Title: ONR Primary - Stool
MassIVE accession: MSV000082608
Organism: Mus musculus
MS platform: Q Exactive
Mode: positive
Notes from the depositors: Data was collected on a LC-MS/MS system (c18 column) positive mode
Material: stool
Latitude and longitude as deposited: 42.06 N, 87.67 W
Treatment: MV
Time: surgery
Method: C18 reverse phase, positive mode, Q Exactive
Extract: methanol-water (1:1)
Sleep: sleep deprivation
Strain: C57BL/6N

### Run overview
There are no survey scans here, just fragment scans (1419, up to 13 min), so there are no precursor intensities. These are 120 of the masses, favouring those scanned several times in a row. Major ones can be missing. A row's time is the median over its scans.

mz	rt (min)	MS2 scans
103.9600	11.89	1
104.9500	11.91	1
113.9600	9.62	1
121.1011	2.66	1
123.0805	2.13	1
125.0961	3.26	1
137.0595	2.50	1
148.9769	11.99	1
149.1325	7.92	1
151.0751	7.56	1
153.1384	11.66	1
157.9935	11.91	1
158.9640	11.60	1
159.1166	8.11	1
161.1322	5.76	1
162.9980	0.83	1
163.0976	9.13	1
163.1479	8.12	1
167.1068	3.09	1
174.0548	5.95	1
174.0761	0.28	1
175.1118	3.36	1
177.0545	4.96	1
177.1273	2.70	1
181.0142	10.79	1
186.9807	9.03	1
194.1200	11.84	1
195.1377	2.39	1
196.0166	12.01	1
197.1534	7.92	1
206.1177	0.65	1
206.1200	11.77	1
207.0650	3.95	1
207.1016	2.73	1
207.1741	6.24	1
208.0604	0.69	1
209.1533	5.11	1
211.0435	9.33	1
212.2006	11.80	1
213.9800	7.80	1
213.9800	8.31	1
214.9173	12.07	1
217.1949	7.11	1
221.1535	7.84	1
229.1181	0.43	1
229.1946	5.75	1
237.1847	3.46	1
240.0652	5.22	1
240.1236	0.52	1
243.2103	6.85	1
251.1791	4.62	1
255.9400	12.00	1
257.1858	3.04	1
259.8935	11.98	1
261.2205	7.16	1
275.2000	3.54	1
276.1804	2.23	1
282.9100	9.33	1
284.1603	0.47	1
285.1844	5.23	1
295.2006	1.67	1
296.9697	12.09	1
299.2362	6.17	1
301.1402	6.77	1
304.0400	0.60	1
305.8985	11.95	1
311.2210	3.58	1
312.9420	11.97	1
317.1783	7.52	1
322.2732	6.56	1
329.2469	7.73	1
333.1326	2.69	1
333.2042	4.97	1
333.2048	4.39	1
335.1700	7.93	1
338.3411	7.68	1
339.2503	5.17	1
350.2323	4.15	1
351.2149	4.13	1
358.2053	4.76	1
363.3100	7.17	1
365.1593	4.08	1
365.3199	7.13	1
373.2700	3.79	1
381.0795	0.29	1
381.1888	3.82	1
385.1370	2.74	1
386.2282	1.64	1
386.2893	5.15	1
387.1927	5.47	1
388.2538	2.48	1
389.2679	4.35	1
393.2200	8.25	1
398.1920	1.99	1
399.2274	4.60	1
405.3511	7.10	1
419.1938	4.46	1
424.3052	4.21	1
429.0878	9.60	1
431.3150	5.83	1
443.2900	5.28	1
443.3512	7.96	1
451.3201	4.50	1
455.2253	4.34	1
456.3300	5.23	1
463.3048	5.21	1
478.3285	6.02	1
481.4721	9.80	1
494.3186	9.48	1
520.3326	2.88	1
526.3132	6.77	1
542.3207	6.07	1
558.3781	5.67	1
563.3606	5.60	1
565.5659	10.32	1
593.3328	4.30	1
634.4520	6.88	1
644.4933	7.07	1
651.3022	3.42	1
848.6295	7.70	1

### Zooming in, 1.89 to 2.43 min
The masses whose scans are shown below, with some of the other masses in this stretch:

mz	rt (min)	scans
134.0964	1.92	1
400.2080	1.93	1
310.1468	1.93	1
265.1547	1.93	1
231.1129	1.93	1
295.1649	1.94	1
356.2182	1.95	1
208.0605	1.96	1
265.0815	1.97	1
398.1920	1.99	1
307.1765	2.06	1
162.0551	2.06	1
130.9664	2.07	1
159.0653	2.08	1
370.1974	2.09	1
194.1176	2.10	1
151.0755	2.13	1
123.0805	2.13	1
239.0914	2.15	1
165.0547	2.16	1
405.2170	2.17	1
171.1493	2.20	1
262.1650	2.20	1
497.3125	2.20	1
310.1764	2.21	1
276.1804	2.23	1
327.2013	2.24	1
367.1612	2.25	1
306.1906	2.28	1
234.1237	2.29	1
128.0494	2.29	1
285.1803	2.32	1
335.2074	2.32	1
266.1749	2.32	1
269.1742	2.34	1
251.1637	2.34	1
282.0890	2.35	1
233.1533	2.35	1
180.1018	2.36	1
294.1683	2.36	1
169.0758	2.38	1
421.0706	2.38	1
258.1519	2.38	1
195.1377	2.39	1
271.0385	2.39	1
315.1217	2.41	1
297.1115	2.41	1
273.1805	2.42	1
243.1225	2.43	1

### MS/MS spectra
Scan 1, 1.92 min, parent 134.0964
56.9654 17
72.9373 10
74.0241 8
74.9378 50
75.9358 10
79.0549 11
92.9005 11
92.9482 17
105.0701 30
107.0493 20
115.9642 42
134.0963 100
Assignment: Ion formula C9H12N+; adduct and structure open. Possibly formed in the source.

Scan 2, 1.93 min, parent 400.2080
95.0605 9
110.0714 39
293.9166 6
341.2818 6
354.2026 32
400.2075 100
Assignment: C18H30N3O7+; most likely C18H29N3O7 as [M+H]+. No structure assigned. A better scan would help confirm this.
Ranked candidates for C18H29N3O7 [M+H]+:
  0.09 O=C(CCCCCCCC(=O)OCC(O)CO)NC(Cc1cnc[nH]1)C(=O)O (in silico)
  0.03 CCC(CO)(CO)COC(=O)CCCCC(=O)NC(Cc1cnc[nH]1)C(=O)O (in silico)
  0.88 none of these
Peaks:
  95.0605 = C5H7N2+
  110.0714 = C5H8N3+
  354.2026 = C17H28N3O5+ (loss of CH2O2)
  400.2075 = C18H30N3O7+ (precursor)

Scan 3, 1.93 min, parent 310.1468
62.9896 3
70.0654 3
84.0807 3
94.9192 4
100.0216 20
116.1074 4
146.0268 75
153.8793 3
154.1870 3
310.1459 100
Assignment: Tentative composition C16H24NO3S+. A better scan would help confirm this.
Ranked candidates for C16H23NO3S [M+H]+:
  0.25 CCC(C)(C)c1ccc(OCC2NC(C(=O)O)CS2)cc1
  0.04 Cc1ccc(C(C)(C)C)c(OCC2NC(C(=O)O)CS2)c1
  0.71 none of these
Peaks:
  70.0654 = C4H8N+
  84.0807 = C5H10N+
  100.0216 = C4H6NS+
  116.1074 = C6H14NO+
  146.0268 = C5H8NO2S+
  310.1459 = C16H24NO3S+ (precursor)

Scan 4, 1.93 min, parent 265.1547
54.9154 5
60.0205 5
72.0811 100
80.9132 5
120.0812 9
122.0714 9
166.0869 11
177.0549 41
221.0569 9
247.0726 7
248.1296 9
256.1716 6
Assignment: Tentatively Valylphenylalanine, CC(C)C(N)C(=O)NC(Cc1ccccc1)C(=O)O or a related isomer (C14H20N2O3, [M+H]+). Likely class: Carboxylic acids and derivatives.
Ranked candidates for C14H20N2O3 [M+H]+:
  0.50 Valylphenylalanine, CC(C)C(N)C(=O)NC(Cc1ccccc1)C(=O)O
  0.50 none of these
Peaks:
  72.0811 = C4H10N+
  120.0812 = C8H10N+
  166.0869 = C9H12NO2+ (loss of C5H9NO)
  177.0549 = C10H9O3+ (loss of C4H12N2)

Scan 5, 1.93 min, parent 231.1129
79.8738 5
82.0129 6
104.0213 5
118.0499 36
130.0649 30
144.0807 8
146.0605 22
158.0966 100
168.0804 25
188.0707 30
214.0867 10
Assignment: Likely Tetrahydroharman-3-carboxylic acid, CC1NC(C(=O)O)Cc2c1[nH]c1ccccc21 (C13H14N2O2, [M+H]+). Likely class: Harmala alkaloids.
Ranked candidates for C13H14N2O2 [M+H]+:
  0.86 Tetrahydroharman-3-carboxylic acid, CC1NC(C(=O)O)Cc2c1[nH]c1ccccc21
  0.14 none of these
Peaks:
  130.0649 = C9H8N+ indolylmethyl (quinolinium)
  144.0807 = C10H10N+ (loss of C3H5NO2)
  146.0605 = C9H8NO+ (loss of C4H7NO)
  158.0966 = C11H12N+ (loss of C2H3NO2)
  168.0804 = C12H10N+ (loss of CH5NO2)
  188.0707 = C11H10NO2+ (loss of C2H5N)
  214.0867 = C13H12NO2+ (loss of NH3)

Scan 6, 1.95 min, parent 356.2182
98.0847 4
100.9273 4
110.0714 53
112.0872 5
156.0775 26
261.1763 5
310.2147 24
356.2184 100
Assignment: Tentative composition C17H30N3O5+. Likely class: Carboxylic acids and derivatives. A better scan would help confirm this.
Peaks:
  110.0714 = C5H8N3+
  112.0872 = C5H10N3+
  156.0775 = C6H10N3O2+
  356.2184 = C17H30N3O5+ (precursor)

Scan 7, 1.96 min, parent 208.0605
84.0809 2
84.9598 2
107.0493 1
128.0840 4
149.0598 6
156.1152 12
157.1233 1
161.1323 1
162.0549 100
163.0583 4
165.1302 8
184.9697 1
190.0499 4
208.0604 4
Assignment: C10H10NO4+; most likely C10H9NO4 as [M+H]+. No structure assigned.
Ranked candidates for C10H9NO4 [M+H]+:
  0.05 2-(6-hydroxy-2-oxo-1,3-dihydroindol-3-yl)acetic acid, O=C(O)CC1C(=O)Nc2cc(O)ccc21
  0.04 2-(5,6-dihydroxy-1H-indol-3-yl)acetic acid, O=C(O)Cc1c[nH]c2cc(O)c(O)cc12
  0.03 JS-1, O=C(O)C1Cc2cc(O)c(O)cc2C=N1
  0.88 none of these
Peaks:
  149.0598 = C9H9O2+ (loss of CHNO2)
  162.0549 = C9H8NO2+ (loss of CH2O2)
  208.0604 = C10H10NO4+ (precursor)

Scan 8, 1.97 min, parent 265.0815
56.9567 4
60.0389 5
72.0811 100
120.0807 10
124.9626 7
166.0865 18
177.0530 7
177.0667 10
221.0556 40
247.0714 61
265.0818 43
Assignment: Tentative composition C12H13N2O5+.
Peaks:
  120.0807 = C8H10N+
  166.0865 = C9H12NO2+ (loss of C3HNO3)
  177.0667 = C9H9N2O2+ (loss of C3H4O3)
  221.0556 = C10H9N2O4+ (loss of C2H4O)
  247.0714 = C12H11N2O4+ (loss of H2O)
  265.0818 = C12H13N2O5+ (precursor)

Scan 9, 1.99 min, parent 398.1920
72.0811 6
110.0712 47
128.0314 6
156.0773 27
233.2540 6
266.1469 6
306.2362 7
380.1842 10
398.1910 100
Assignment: C18H28N3O7+; most likely C18H27N3O7 as [M+H]+. No structure assigned. A better scan would help confirm this.
Peaks:
  72.0811 = C4H10N+
  110.0712 = C5H8N3+
  156.0773 = C6H10N3O2+
  398.1910 = C18H28N3O7+ (precursor)

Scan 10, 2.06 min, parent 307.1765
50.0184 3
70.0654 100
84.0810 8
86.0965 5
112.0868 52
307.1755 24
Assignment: Formula candidates: C15H23N4O3+, score 0.58. Top candidate: [M+H]+ of C15H22N4O3. Under C15H23N4O3+: peaks explained: 112.0868 C5H10N3+, 86.0965 C5H12N+, 84.0810 C5H10N+, 70.0654 C4H8N+. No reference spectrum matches.

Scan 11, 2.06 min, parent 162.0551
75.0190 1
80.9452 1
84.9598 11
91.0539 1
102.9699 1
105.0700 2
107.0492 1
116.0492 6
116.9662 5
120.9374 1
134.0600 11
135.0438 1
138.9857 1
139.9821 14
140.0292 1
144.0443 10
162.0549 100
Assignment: Tentative composition C9H8NO2+. Possibly formed in the source.

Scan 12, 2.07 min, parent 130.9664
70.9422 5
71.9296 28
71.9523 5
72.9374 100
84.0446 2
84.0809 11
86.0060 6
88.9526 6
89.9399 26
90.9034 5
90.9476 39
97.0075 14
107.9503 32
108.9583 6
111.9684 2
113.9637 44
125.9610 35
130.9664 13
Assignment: Reads as inorganic or metal-containing ion.

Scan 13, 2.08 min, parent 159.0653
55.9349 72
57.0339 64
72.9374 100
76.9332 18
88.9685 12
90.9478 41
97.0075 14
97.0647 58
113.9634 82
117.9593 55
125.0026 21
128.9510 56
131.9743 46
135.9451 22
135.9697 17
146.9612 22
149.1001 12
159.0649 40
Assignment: Tentative composition C7H11O4+. A better scan would help confirm this. Some main peaks are unassigned, so the spectrum may be mixed.

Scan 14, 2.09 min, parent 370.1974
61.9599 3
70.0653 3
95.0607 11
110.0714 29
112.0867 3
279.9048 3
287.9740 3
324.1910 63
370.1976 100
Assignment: C17H28N3O6+; most likely C17H27N3O6 as [M+H]+. No structure assigned. Likely class: Carboxylic acids and derivatives.
Ranked candidates for C17H27N3O6 [M+H]+:
  0.09 O=C(O)CCCCCCCCC(O)C(=O)NC(Cc1cnc[nH]1)C(=O)O (in silico)
  0.05 O=C(O)CCCCCCCC(O)CC(=O)NC(Cc1cnc[nH]1)C(=O)O (in silico)
  0.86 none of these
Peaks:
  70.0653 = C4H8N+
  95.0607 = C5H7N2+
  110.0714 = C5H8N3+
  112.0867 = C5H10N3+
  324.1910 = C16H26N3O4+ (loss of CH2O2)
  370.1976 = C17H28N3O6+ (precursor)

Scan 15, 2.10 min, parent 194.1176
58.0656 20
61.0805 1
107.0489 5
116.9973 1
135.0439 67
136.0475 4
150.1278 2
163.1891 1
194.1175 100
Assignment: Tentatively (4-carboxyphenyl)methyl-trimethylazanium, C[N+](C)(C)Cc1ccc(C(=O)O)cc1 or a related isomer (C11H16NO2, [M]+).
Ranked candidates for C11H16NO2 [M]+:
  0.50 (4-carboxyphenyl)methyl-trimethylazanium, C[N+](C)(C)Cc1ccc(C(=O)O)cc1
  0.06 (3-carboxyphenyl)methyl-trimethylazanium, C[N+](C)(C)Cc1cccc(C(=O)O)c1
  0.44 none of these
Peaks:
  58.0656 = C3H8N+
  107.0489 = C7H7O+ (loss of C4H9NO)
  135.0439 = C8H7O2+ (loss of C3H9N)
  194.1175 = C11H16NO2+ (precursor)

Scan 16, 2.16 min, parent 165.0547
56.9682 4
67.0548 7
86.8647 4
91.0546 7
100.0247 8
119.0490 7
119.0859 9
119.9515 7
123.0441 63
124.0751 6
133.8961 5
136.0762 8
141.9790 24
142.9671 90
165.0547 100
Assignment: Ion formula C9H9O3+; adduct and structure open.

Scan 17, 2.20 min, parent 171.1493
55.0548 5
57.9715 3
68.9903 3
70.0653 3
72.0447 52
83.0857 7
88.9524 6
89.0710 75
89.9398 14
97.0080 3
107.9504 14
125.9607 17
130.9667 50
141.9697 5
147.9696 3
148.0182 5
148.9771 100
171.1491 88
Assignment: Tentative composition C9H19N2O+.

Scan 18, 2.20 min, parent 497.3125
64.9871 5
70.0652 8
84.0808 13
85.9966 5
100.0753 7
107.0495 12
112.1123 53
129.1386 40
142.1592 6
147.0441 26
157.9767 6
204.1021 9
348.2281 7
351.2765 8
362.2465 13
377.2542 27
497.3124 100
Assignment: C28H41N4O4+; most likely C28H40N4O4 as [M+H]+. No structure assigned.
Ranked candidates for C28H40N4O4 [M+H]+:
  0.20 O=C1CC(c2ccc(O)cc2)NCCCNCCCCN(C(=O)CCc2ccc(O)cc2)CCCN1 (in silico)
  0.80 none of these
Peaks:
  70.0652 = C4H8N+
  84.0808 = C5H10N+
  100.0753 = C5H10NO+
  107.0495 = C7H7O+
  112.1123 = C7H14N+
  129.1386 = C7H17N2+
  142.1592 = C9H20N+
  147.0441 = C9H7O2+
  204.1021 = C12H14NO2+
  348.2281 = C19H30N3O3+
  377.2542 = C20H33N4O3+
  497.3124 = C28H41N4O4+ (precursor)

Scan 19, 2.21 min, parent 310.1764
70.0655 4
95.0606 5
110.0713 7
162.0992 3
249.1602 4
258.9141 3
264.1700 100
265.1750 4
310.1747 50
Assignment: C15H24N3O4+; most likely C15H23N3O4 as [M+H]+. No structure assigned.
Ranked candidates for C15H23N3O4 [M+H]+:
  0.07 CC(=O)CCCCCCC(=O)NC(Cc1cnc[nH]1)C(=O)O (in silico)
  0.05 CCCCCCCC(=O)C(=O)NC(Cc1cnc[nH]1)C(=O)O (in silico)
  0.05 O=CCCCCCCCC(=O)NC(Cc1cnc[nH]1)C(=O)O (in silico)
  0.83 none of these
Peaks:
  95.0606 = C5H7N2+
  110.0713 = C5H8N3+
  264.1700 = C14H22N3O2+ (loss of CH2O2)
  310.1747 = C15H24N3O4+ (precursor)

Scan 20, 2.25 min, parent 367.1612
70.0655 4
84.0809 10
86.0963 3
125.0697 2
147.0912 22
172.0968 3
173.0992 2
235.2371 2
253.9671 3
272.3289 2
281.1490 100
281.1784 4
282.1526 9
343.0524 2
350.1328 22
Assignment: Tentative composition C16H23N4O6+. A better scan would help confirm this.
Peaks:
  84.0809 = C5H10N+
  147.0912 = C9H11N2+
  281.1490 = C14H21N2O4+ (loss of C2H2N2O2)
  350.1328 = C16H20N3O6+ (loss of NH3)

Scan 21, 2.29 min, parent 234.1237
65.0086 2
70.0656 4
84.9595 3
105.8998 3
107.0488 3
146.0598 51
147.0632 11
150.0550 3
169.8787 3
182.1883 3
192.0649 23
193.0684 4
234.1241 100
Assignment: Tentative composition C12H16N3O2+. A better scan would help confirm this.
Peaks:
  70.0656 = C4H8N+
  107.0488 = C7H7O+
  146.0598 = C9H8NO+ (loss of C3H8N2O)
  150.0550 = C8H8NO2+ (loss of C4H8N2)
  234.1241 = C12H16N3O2+ (precursor)

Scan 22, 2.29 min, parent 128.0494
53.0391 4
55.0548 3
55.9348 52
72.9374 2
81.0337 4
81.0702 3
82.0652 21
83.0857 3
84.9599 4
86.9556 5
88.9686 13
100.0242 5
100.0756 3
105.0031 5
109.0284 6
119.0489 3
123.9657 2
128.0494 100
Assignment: Ion formula C9H6N+; adduct and structure open. Another ion of the same compound would help confirm this.

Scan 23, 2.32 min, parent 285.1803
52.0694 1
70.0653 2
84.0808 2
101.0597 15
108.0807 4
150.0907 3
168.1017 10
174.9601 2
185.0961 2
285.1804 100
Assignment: Tentative composition C14H25N2O4+.
Ranked candidates for C14H24N2O4 [M+H]+:
  0.13 O=C(O)CCCCN=CCCC=NCCCCC(=O)O (in silico)
  0.87 none of these
Peaks:
  70.0653 = C4H8N+
  84.0808 = C5H10N+
  101.0597 = C5H9O2+
  108.0807 = C7H10N+
  150.0907 = C9H12NO+
  168.1017 = C9H14NO2+
  185.0961 = C13H13O+
  285.1804 = C14H25N2O4+ (precursor)

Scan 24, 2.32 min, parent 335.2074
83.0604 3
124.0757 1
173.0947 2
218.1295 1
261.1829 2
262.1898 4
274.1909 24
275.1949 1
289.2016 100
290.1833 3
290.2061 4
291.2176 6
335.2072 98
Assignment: Losses from the precursor: CH2O2 to 289.2016. Formula candidates: C17H27N4O3+, score 0.83; C16H31O7+, score 0.17. Top candidate: [M+H]+ of C17H26N4O3. Under C17H27N4O3+: assigned product ions: 291.2176 C16H27N4O+, 289.2016 C16H25N4O+, 274.1909 C16H24N3O+. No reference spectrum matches.

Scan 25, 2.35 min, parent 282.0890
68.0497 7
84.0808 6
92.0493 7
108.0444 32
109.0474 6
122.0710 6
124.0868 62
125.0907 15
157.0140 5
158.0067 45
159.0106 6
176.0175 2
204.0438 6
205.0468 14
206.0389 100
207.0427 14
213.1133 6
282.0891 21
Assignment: Small ions: 124.0868 C6H10N3+, 122.0710 C6H8N3+, 108.0444 C6H6NO+, 92.0493 C6H6N+, 84.0808 C5H10N+, 68.0497 C4H6N+. No confident formula. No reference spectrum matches.

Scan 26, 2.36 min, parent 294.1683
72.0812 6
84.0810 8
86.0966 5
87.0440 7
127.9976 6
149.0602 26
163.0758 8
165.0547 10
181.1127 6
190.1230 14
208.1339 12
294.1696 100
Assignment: Tentative composition C16H24NO4+. A better scan would help confirm this.
Peaks:
  72.0812 = C4H10N+
  84.0810 = C5H10N+
  86.0966 = C5H12N+
  87.0440 = C4H7O2+
  127.9976 = C4H2NO4+
  149.0602 = C9H9O2+
  163.0758 = C10H11O2+
  165.0547 = C9H9O3+
  190.1230 = C12H16NO+
  208.1339 = C12H18NO2+ (loss of C4H6O2)
  294.1696 = C16H24NO4+ (precursor)

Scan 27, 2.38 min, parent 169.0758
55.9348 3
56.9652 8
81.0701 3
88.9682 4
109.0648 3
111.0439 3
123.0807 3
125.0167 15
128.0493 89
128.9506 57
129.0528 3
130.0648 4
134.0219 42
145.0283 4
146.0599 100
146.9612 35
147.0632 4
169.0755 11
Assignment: Probably not a sample metabolite as such: calcium adduct ion, CaC5H13N4+.

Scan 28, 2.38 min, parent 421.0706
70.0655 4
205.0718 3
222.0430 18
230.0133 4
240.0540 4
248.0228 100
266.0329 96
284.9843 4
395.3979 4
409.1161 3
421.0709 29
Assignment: Formula candidates: C18H17N2O8S+, score 0.09. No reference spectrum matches.

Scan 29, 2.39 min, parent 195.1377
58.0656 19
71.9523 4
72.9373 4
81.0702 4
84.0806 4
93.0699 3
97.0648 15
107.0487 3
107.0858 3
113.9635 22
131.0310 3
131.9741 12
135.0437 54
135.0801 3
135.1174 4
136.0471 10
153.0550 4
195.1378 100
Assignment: C12H19O2+; most likely C12H18O2 as [M+H]+. No structure assigned.

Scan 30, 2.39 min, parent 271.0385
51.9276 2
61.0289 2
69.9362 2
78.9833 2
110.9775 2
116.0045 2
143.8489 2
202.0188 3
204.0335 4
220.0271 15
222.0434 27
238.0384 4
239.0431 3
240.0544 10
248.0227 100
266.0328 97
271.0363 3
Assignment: Reads as metal adduct ion.

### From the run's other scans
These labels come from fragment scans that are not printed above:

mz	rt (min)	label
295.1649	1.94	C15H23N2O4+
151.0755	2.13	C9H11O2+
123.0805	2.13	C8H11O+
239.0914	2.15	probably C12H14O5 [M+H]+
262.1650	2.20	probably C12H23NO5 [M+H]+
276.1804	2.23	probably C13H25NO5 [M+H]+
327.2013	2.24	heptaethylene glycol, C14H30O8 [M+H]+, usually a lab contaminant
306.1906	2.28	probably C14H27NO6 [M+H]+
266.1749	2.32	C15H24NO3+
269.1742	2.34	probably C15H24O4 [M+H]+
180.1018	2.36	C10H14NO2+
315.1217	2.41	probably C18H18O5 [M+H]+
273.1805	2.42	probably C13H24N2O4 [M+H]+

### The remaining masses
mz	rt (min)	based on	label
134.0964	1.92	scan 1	probably C9H12N+
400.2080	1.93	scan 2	probably C18H29N3O7 [M+H]+
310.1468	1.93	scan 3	tentatively C16H24NO3S+
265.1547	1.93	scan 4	tentatively Valylphenylalanine or an isomer, C14H20N2O3 [M+H]+
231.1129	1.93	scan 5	likely Tetrahydroharman-3-carboxylic acid, C13H14N2O2 [M+H]+
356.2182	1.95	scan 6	tentatively C17H30N3O5+
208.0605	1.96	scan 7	probably C10H9NO4 [M+H]+
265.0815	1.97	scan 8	tentatively C12H13N2O5+
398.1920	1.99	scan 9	probably C18H27N3O7 [M+H]+
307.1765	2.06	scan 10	unlabelled
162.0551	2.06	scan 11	tentatively C9H8NO2+
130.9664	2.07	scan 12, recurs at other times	probably an inorganic or metal-containing ion (perhaps background, or a peak's tail)
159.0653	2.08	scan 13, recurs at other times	tentatively C7H11O4+ (the spectrum may be mixed) (perhaps background, or a peak's tail)
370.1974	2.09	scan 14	probably C17H27N3O6 [M+H]+
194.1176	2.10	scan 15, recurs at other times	tentatively (4-carboxyphenyl)methyl-trimethylazanium or an isomer, C11H16NO2 [M]+, usually a lab contaminant (perhaps background, or a peak's tail)
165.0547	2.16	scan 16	probably C9H9O3+
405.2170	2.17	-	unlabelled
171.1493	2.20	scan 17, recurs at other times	tentatively C9H19N2O+ (perhaps background, or a peak's tail)
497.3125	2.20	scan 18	probably C28H40N4O4 [M+H]+
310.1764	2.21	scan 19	probably C15H23N3O4 [M+H]+
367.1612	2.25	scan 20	tentatively C16H23N4O6+
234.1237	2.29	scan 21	tentatively C12H16N3O2+
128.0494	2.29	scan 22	probably C9H6N+
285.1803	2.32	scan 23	tentatively C14H25N2O4+
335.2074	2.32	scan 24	unlabelled
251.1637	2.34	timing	probably [M+H-H2O]+ of the molecule that gives 269.1742 (C15H24O4)
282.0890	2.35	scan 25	unlabelled
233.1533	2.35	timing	probably [M+H-2H2O]+ of the molecule that gives 269.1742 (C15H24O4)
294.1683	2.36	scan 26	tentatively C16H24NO4+
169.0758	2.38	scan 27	probably a calcium adduct ion
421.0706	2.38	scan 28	unlabelled
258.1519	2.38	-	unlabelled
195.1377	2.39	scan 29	probably C12H18O2 [M+H]+
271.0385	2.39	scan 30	probably a metal adduct ion
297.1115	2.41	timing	probably [M+H-H2O]+ of the molecule that gives 315.1217 (C18H18O5)
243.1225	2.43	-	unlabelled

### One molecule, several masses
- At 2.34 min, 3 masses probably come from one molecule, C15H24O4: 269.1742 [M+H]+, 251.1637 [M+H-H2O]+ and 233.1533 [M+H-2H2O]+.
- At 2.41 min, 2 masses probably come from one molecule, C18H18O5: 315.1217 [M+H]+ and 297.1115 [M+H-H2O]+.